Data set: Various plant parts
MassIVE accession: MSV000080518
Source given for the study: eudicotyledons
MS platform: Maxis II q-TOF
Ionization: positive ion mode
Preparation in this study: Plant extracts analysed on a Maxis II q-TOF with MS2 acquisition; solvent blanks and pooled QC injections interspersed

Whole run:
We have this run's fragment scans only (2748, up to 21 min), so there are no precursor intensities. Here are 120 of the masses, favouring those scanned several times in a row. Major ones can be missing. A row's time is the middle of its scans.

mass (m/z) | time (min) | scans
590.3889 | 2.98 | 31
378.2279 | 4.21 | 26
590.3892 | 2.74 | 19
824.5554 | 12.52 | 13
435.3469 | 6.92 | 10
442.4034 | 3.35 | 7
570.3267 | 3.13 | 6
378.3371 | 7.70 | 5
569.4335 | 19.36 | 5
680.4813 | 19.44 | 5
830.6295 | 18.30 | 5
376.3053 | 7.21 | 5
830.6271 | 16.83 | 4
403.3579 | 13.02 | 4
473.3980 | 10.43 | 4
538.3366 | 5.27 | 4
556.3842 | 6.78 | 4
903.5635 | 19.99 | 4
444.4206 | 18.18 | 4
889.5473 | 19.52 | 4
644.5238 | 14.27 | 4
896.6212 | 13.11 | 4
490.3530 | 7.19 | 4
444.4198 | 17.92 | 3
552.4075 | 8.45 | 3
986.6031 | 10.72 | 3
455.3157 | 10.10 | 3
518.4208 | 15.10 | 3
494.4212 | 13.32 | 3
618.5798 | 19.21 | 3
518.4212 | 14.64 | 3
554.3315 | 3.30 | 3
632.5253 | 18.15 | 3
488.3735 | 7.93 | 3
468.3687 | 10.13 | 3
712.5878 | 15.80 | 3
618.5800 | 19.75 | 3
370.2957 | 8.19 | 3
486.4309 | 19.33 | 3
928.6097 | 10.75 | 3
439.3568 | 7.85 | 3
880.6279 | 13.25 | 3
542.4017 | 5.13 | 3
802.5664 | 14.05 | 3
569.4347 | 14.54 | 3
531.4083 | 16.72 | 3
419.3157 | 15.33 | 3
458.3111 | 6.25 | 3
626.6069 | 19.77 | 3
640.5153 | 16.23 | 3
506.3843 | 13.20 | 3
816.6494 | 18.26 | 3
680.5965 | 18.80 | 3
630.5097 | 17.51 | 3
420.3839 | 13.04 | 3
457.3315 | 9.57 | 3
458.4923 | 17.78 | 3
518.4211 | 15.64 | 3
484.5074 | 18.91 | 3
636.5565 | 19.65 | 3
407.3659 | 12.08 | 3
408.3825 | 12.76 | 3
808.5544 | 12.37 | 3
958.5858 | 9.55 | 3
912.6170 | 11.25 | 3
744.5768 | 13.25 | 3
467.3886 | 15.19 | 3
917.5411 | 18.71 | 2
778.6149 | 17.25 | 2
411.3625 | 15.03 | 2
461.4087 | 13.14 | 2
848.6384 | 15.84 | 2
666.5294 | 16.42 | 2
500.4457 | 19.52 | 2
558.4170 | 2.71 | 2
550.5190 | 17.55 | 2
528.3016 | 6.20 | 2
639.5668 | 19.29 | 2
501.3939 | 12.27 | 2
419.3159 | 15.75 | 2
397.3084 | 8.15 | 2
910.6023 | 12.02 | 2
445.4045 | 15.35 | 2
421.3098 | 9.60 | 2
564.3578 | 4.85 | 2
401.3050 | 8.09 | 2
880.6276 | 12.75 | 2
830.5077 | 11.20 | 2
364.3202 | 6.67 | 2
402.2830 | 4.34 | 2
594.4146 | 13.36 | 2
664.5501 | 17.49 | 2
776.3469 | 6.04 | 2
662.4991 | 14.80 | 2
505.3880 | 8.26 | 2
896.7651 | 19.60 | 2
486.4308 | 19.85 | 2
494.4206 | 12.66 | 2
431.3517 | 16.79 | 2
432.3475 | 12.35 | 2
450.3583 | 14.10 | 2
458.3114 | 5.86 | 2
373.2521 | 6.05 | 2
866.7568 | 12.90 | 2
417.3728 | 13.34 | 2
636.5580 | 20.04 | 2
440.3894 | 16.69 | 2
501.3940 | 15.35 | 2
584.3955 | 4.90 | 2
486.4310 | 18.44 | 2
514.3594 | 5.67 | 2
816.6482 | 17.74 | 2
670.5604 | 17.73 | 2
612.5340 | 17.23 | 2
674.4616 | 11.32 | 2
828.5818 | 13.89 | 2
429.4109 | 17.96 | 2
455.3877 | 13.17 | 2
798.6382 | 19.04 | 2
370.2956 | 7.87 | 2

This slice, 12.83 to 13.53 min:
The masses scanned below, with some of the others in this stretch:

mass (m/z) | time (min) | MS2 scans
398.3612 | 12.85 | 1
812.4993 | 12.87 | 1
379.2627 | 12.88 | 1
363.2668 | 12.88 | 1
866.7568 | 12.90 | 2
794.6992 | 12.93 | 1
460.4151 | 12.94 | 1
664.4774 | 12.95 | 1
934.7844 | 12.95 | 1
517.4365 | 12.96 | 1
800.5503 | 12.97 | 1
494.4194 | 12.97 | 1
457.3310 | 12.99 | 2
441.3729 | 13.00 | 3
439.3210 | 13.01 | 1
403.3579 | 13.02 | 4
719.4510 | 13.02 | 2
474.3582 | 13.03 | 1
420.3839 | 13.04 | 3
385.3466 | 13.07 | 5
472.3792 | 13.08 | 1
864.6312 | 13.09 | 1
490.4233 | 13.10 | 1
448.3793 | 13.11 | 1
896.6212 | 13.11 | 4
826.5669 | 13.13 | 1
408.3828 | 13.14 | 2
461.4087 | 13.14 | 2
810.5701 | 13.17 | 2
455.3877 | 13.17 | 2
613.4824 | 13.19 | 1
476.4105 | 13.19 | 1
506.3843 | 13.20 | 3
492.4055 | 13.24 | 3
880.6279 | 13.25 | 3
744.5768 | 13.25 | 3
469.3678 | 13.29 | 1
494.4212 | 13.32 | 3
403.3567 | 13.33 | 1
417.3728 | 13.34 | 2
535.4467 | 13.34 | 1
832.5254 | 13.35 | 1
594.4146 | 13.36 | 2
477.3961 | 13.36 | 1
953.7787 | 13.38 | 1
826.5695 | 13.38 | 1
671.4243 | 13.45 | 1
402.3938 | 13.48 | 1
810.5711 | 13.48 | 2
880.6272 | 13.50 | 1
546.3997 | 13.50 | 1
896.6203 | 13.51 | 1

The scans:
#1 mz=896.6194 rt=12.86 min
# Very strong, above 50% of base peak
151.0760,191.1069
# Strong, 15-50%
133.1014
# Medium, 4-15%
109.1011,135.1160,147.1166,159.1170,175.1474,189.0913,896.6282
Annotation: Small ions: 151.0760 C9H11O2+, 109.1011 C8H13+. No confident formula. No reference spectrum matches.

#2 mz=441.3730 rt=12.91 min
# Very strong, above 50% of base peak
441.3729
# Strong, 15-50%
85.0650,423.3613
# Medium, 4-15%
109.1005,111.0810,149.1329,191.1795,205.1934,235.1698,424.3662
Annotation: Ion C30H49O2+, likely [M+H]+ of C30H48O2; structure open. Likely class: Prenol lipids.
Peak assignments:
85.0650 C5H9O+
109.1005 C8H13+
111.0810 C7H11O+
191.1795 C14H23+
235.1698 C15H23O2+
423.3613 C30H47O+ (loss of H2O)
441.3729 precursor
Ranked candidates for C30H48O2 [M+H]+:
Soyaspongenol C, CC1(C)C=CC2(C)CCC3(C)C(=CCC4C5(C)CCC(O)C(C)(CO)C5CCC43C)C2C1, p=0.04
11-oxo-beta-amyrin, CC1(C)CCC2(C)CCC3(C)C(=CC(=O)C4C5(C)CCC(O)C(C)(C)C5CCC43C)C2C1, p=0.04
Betulinaldehyde, C=C(C)C1CCC2(C=O)CCC3(C)C(CCC4C5(C)CCC(O)C(C)(C)C5CCC43C)C12, p=0.04
other, p=0.88

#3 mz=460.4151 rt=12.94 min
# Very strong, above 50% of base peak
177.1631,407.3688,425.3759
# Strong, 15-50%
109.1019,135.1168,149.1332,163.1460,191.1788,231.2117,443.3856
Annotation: Ion C30H54NO2+, likely [M+NH4]+ of C30H50O2; structure open. Likely class: Prenol lipids.
Peak assignments:
109.1019 C8H13+
177.1631 C13H21+
191.1788 C14H23+
231.2117 C17H27+
407.3688 C30H47+ (loss of 2 H2O + NH3)
425.3759 C30H49O+ (loss of H2O + NH3)
Ranked candidates for C30H50O2 [M+NH4]+:
diepoxysqualene, CC(=CCCC=C(C)CCC=C(C)CCC1OC1(C)C)CCC=C(C)CCC1OC1(C)C, p=0.10
CC(=CCCC=C(C)CCC1OC1(C)C)CCC=C(C)CCC=C(C)CCC1OC1(C)C, p=0.04
Lup-20(29)-ene-2alpha,3beta-diol, C=C(C)C1CCC2(C)CCC3(C)C(CCC4C5(C)CC(O)C(O)C(C)(C)C5CCC43C)C12, p=0.03
other, p=0.83

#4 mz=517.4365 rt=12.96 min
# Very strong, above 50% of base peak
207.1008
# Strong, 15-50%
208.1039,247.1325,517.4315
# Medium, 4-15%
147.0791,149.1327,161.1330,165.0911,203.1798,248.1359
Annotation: Composition C32H57N2O3+; not identified further. Another ion of the same compound would help confirm this.
Peak assignments:
165.0911 C10H13O2+
207.1008 C12H15O3+
247.1325 C15H19O3+
517.4315 precursor

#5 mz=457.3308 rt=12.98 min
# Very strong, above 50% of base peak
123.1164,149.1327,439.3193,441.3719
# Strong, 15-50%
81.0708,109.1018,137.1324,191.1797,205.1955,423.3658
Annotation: Ion C29H45O4+, likely [M+H]+ of C29H44O4; structure open.
Peak assignments:
81.0708 C6H9+
109.1018 C8H13+
137.1324 C10H17+
191.1797 C14H23+
205.1955 C15H25+
439.3193 C29H43O3+ (loss of H2O)

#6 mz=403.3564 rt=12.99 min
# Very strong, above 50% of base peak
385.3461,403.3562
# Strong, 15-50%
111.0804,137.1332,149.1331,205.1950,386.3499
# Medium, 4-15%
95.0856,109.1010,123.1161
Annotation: Composition C27H47O2+; not identified further.
Peak assignments:
95.0856 C7H11+
109.1010 C8H13+
111.0804 C7H11O+
137.1332 C10H17+
205.1950 C15H25+
385.3461 C27H45O+ (loss of H2O)
403.3562 precursor

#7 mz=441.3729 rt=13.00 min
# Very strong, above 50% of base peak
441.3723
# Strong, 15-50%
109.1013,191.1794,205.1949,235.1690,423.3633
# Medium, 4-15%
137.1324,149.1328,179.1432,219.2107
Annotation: Composition C30H49O2+; not identified further. Likely class: Prenol lipids.
Peak assignments:
109.1013 C8H13+
137.1324 C10H17+
179.1432 C12H19O+
191.1794 C14H23+
205.1949 C15H25+
219.2107 C16H27+
235.1690 C15H23O2+
423.3633 C30H47O+ (loss of H2O)
441.3723 precursor

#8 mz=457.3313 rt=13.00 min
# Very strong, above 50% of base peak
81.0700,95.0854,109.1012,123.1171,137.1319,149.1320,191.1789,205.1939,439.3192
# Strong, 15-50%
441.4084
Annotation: Composition C29H45O4+; not identified further.
Peak assignments:
81.0700 C6H9+
95.0854 C7H11+
109.1012 C8H13+
137.1319 C10H17+
191.1789 C14H23+
439.3192 C29H43O3+ (loss of H2O)

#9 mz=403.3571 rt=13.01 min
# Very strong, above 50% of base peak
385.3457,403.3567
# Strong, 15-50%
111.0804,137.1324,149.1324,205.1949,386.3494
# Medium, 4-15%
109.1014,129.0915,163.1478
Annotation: Composition C27H47O2+; not identified further.
Peak assignments:
109.1014 C8H13+
111.0804 C7H11O+
129.0915 C7H13O2+
137.1324 C10H17+
205.1949 C15H25+
385.3457 C27H45O+ (loss of H2O)
403.3567 precursor

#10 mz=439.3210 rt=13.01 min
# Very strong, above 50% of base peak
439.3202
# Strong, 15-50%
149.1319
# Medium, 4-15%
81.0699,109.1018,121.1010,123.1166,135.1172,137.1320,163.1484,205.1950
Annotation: Composition C29H43O3+; not identified further.
Peak assignments:
81.0699 C6H9+
109.1018 C8H13+
137.1320 C10H17+
205.1950 C15H25+
439.3202 precursor

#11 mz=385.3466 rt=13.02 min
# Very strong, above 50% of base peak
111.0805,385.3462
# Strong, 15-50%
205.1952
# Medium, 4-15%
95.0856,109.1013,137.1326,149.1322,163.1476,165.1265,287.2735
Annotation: Ion C27H45O+, likely [M+H]+ of C27H44O; structure open.
Peak assignments:
95.0856 C7H11+
109.1013 C8H13+
111.0805 C7H11O+
137.1326 C10H17+
165.1265 C11H17O+
205.1952 C15H25+
287.2735 C21H35+ (loss of C6H10O)
385.3462 precursor

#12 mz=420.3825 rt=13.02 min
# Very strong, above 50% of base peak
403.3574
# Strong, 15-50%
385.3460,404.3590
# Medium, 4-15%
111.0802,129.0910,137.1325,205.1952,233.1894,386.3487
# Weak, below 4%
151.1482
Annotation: Composition C27H50NO2+; not identified further.
Peak assignments:
111.0802 C7H11O+
129.0910 C7H13O2+
137.1325 C10H17+
205.1952 C15H25+
233.1894 C16H25O+
385.3460 C27H45O+ (loss of H2O + NH3)
403.3574 C27H47O2+ (loss of NH3)

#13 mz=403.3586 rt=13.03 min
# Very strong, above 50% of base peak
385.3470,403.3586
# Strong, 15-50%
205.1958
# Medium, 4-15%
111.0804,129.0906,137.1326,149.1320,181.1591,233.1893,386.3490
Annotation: Ion C27H47O2+, likely [M+H]+ of C27H46O2; structure open. This scan alone may not settle the call.
Peak assignments:
111.0804 C7H11O+
129.0906 C7H13O2+
137.1326 C10H17+
181.1591 C12H21O+
205.1958 C15H25+
233.1893 C16H25O+
385.3470 C27H45O+ (loss of H2O)
403.3586 precursor

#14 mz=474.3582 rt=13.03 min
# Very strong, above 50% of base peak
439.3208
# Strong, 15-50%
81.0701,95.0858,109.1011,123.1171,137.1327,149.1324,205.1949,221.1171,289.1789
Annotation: Comes out with scan 5, and the two masses fit one molecule, C29H44O4, as [M+H]+ there and [M+NH4]+ here. That would make the ion C29H48NO4+.
Peak assignments:
81.0701 C6H9+
95.0858 C7H11+
109.1011 C8H13+
137.1327 C10H17+
205.1949 C15H25+
221.1171 C13H17O3+
289.1789 C18H25O3+
439.3208 C29H43O3+ (loss of H2O + NH3)

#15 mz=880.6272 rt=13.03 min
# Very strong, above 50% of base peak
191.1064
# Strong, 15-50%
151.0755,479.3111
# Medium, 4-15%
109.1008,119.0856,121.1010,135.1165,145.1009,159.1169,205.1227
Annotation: Small ions: 145.1009 C11H13+, 119.0856 C9H11+, 109.1008 C8H13+. No confident formula. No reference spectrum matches.

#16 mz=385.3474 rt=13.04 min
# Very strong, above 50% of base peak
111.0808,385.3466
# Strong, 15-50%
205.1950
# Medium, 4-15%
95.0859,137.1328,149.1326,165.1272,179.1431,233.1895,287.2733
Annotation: Ion C27H45O+, likely [M+H]+ of C27H44O; structure open.
Peak assignments:
95.0859 C7H11+
111.0808 C7H11O+
137.1328 C10H17+
165.1272 C11H17O+
179.1431 C12H19O+
205.1950 C15H25+
233.1895 C16H25O+
287.2733 C21H35+ (loss of C6H10O)
385.3466 precursor

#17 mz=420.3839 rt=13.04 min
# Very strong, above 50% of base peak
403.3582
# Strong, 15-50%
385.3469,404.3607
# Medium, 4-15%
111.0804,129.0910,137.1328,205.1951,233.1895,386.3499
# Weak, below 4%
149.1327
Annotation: Elutes with scan 13, and together they fit one molecule, C27H46O2, as [M+H]+ there and [M+NH4]+ here. That would make the ion C27H50NO2+.
Peak assignments:
111.0804 C7H11O+
129.0910 C7H13O2+
137.1328 C10H17+
205.1951 C15H25+
233.1895 C16H25O+
385.3469 C27H45O+ (loss of H2O + NH3)
403.3582 C27H47O2+ (loss of NH3)

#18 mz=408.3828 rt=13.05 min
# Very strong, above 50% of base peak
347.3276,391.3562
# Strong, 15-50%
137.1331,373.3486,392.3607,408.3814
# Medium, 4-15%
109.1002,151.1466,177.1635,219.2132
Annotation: Precursor loses NH3 to 391.3562. Small ions: 137.1331 C10H17+. No confident formula. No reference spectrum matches.

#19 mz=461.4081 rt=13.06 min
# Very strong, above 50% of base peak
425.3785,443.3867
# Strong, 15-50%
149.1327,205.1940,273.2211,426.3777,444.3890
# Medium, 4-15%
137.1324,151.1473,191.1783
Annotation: Small ions: 137.1324 C10H17+. No confident formula. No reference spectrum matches.

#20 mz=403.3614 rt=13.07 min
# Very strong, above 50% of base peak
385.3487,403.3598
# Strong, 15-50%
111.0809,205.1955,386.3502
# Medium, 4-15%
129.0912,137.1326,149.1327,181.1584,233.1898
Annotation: Small ions: 137.1326 C10H17+, 129.0912 C7H13O2+, 111.0809 C7H11O+. No confident formula. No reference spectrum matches.

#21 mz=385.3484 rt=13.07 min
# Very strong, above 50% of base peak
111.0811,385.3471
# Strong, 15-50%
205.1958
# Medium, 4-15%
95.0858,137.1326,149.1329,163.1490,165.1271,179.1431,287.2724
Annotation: Ion C27H45O+, likely [M+H]+ of C27H44O; structure open.
Peak assignments:
95.0858 C7H11+
111.0811 C7H11O+
137.1326 C10H17+
165.1271 C11H17O+
179.1431 C12H19O+
205.1958 C15H25+
287.2724 C21H35+ (loss of C6H10O)
385.3471 precursor

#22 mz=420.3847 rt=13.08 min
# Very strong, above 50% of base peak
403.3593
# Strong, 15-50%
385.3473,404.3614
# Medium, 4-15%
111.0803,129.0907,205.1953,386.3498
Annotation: Appears at about the same time as scan 13, and together they fit one molecule, C27H46O2, as [M+H]+ there and [M+NH4]+ here. The ion is then C27H50NO2+.

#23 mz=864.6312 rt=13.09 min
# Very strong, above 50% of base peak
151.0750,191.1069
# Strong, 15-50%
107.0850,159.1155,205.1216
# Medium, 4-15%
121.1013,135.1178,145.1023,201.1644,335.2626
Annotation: Small ions: 107.0850 C8H11+. No confident formula. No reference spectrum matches.

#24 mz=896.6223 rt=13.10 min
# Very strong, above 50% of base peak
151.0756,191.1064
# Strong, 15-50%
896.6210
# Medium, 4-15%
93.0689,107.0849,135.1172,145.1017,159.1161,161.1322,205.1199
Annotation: Small ions: 151.0756 C9H11O2+, 145.1017 C11H13+, 107.0849 C8H11+. No confident formula. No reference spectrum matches.

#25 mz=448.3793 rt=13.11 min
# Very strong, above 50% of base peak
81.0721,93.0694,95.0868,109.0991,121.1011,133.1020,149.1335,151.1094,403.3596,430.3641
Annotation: Best ion formula, uncertain: C28H50NO3+.

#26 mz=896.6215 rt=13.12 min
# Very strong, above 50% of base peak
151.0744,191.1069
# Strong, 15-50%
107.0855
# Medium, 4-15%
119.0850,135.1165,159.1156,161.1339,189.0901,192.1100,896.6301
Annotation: Small ions: 119.0850 C9H11+, 107.0855 C8H11+. No confident formula. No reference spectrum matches.

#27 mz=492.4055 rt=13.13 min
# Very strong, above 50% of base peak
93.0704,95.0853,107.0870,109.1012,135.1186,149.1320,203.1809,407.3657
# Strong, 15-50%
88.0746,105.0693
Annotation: Ion C30H54NO4+, likely [M+NH4]+ of C30H50O4; structure open.
Peak assignments:
93.0704 C7H9+
95.0853 C7H11+
105.0693 C8H9+
109.1012 C8H13+

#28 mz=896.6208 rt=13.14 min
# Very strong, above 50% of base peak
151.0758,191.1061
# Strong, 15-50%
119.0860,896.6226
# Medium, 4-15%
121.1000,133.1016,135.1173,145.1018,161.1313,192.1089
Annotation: Small ions: 151.0758 C9H11O2+, 145.1018 C11H13+, 119.0860 C9H11+. No confident formula. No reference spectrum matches.

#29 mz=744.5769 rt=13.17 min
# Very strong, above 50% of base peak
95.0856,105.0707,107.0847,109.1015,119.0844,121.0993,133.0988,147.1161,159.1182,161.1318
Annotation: Best ion formula, uncertain: C45H78NO7+.

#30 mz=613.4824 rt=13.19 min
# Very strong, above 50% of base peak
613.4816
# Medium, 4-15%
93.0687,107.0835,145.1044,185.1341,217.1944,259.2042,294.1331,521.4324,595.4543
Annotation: Best ion formula, uncertain: C39H65O5+.

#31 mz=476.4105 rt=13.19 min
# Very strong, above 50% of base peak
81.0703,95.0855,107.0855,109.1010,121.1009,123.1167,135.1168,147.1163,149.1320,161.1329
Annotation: Ion C30H54NO3+, likely [M+NH4]+ of C30H50O3; structure open.
Peak assignments:
81.0703 C6H9+
95.0855 C7H11+
107.0855 C8H11+
109.1010 C8H13+

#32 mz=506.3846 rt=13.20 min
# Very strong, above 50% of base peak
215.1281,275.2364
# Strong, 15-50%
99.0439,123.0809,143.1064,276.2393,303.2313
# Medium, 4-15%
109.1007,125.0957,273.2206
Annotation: Ion C30H52NO5+, likely [M+NH4]+ of C30H48O5; structure open.
Peak assignments:
99.0439 C5H7O2+
109.1007 C8H13+
123.0809 C8H11O+
125.0957 C8H13O+
143.1064 C8H15O2+
215.1281 C11H19O4+
273.2206 C19H29O+
275.2364 C19H31O+
303.2313 C20H31O2+

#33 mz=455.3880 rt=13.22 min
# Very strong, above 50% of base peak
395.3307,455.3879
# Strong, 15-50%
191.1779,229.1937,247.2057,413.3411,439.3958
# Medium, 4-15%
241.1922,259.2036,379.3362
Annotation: Composition C31H51O2+; not identified further. This scan alone may not settle the call.
Peak assignments:
247.2057 C17H27O+
379.3362 C28H43+ (loss of C3H8O2)
395.3307 C28H43O+ (loss of C3H8O)
413.3411 C28H45O2+ (loss of C3H6)
455.3879 precursor

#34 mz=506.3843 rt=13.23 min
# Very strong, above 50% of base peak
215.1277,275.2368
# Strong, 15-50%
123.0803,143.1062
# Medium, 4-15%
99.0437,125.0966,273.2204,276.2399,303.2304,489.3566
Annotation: Composition C30H52NO5+; not identified further.
Peak assignments:
99.0437 C5H7O2+
123.0803 C8H11O+
125.0966 C8H13O+
143.1062 C8H15O2+
215.1277 C11H19O4+
273.2204 C19H29O+
275.2368 C19H31O+
303.2304 C20H31O2+
489.3566 C30H49O5+ (loss of NH3)

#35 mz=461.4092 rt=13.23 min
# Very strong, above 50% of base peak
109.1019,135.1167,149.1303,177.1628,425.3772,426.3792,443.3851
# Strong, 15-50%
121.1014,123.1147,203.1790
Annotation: Best ion formula, uncertain: C29H53N2O2+. Another ion of the same compound would help confirm this.
Peak assignments:
109.1019 C8H13+
177.1628 C13H21+

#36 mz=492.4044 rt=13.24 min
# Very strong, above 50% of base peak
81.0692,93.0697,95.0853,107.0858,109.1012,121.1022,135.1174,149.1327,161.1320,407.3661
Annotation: Composition C30H54NO4+; not identified further.
Peak assignments:
81.0692 C6H9+
93.0697 C7H9+
95.0853 C7H11+
107.0858 C8H11+
109.1012 C8H13+

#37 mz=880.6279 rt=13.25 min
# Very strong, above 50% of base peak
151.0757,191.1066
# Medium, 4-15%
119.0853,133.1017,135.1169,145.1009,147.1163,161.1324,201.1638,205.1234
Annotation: Small ions: 151.0757 C9H11O2+, 145.1009 C11H13+, 119.0853 C9H11+. No confident formula. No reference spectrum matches.

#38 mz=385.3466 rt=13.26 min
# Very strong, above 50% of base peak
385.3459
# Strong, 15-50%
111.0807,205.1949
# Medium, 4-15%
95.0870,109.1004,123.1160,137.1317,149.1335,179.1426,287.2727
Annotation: Best ion formula, uncertain: C27H45O+.
Peak assignments:
109.1004 C8H13+
111.0807 C7H11O+
137.1317 C10H17+
179.1426 C12H19O+
205.1949 C15H25+
287.2727 C21H35+ (loss of C6H10O)
385.3459 precursor

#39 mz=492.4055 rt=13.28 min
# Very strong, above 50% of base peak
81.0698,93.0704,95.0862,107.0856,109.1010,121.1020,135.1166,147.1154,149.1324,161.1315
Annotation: Ion C30H54NO4+, likely [M+NH4]+ of C30H50O4; structure open.
Peak assignments:
81.0698 C6H9+
93.0704 C7H9+
95.0862 C7H11+
107.0856 C8H11+
109.1010 C8H13+

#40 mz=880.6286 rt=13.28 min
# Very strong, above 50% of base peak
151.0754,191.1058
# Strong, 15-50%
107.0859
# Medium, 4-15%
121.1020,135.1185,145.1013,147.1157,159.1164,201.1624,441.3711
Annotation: Small ions: 145.1013 C11H13+, 107.0859 C8H11+. No confident formula. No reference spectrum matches.

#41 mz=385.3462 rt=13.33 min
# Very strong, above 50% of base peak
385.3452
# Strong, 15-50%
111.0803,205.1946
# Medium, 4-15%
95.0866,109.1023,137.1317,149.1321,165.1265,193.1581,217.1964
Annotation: Best ion formula, uncertain: C27H45O+.
Peak assignments:
111.0803 C7H11O+
137.1317 C10H17+
165.1265 C11H17O+
193.1581 C13H21O+
205.1946 C15H25+
385.3452 precursor

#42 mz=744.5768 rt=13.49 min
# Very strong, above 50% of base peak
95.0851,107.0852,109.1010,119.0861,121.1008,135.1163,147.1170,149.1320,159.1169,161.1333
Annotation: Best ion formula, uncertain: C45H78NO7+.
Peak assignments:
95.0851 C7H11+
107.0852 C8H11+
109.1010 C8H13+
119.0861 C9H11+

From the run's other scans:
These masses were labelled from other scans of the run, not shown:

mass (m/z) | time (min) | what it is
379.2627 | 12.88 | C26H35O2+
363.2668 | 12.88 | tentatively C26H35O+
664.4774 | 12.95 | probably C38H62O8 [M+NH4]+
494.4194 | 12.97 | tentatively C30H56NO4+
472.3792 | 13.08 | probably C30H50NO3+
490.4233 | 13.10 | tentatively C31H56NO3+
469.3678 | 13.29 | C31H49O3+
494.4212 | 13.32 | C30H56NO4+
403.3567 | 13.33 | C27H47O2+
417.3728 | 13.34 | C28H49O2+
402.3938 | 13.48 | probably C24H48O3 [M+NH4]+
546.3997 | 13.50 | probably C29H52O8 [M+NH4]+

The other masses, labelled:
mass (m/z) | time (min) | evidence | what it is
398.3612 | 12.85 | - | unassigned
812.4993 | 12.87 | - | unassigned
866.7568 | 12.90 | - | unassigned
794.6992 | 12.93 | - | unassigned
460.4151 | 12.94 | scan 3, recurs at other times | probably C30H50O2 [M+NH4]+ (perhaps background, or a peak's tail)
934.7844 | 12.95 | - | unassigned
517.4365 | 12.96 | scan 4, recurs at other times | probably C32H57N2O3+ (perhaps background, or a peak's tail)
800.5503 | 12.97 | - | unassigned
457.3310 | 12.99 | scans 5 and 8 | probably C29H44O4 [M+H]+
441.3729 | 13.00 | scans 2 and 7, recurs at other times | probably C30H48O2 [M+H]+ (perhaps background, or a peak's tail)
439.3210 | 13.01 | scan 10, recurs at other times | C29H43O3+ (perhaps background, or a peak's tail)
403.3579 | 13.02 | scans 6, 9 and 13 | probably C27H46O2 [M+H]+
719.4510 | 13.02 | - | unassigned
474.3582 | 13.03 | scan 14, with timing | probably [M+NH4]+ of the molecule that gives 457.3310 (C29H44O4)
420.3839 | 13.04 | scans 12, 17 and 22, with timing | probably [M+NH4]+ of the molecule that gives 403.3579 (C27H46O2)
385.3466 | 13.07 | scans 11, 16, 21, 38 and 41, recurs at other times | probably C27H44O [M+H]+ (perhaps background, or a peak's tail)
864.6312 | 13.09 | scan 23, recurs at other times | unassigned (perhaps background, or a peak's tail)
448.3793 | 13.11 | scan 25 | tentatively C28H50NO3+
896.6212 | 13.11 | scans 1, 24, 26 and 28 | unassigned
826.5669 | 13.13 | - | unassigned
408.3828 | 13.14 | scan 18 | unassigned
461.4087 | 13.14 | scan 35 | tentatively C29H53N2O2+
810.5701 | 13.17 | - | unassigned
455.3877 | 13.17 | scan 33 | probably C31H51O2+
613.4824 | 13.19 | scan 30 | tentatively C39H65O5+
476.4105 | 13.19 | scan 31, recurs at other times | probably C30H50O3 [M+NH4]+ (perhaps background, or a peak's tail)
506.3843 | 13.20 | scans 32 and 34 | probably C30H48O5 [M+NH4]+
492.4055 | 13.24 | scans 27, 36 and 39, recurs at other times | probably C30H50O4 [M+NH4]+ (perhaps background, or a peak's tail)
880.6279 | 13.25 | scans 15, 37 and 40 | unassigned
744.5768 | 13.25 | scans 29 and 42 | tentatively C45H78NO7+
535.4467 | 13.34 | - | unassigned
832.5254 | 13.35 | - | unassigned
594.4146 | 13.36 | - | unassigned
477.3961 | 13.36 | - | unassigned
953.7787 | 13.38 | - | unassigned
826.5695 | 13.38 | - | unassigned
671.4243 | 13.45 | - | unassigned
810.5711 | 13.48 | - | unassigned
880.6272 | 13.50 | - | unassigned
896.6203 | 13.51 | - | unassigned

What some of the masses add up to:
- At 12.99 min, 2 masses probably come from one molecule, C29H44O4: 457.3310 [M+H]+ and 474.3582 [M+NH4]+.
- At 13.02 min, 2 masses probably come from one molecule, C27H46O2: 403.3579 [M+H]+ and 420.3839 [M+NH4]+.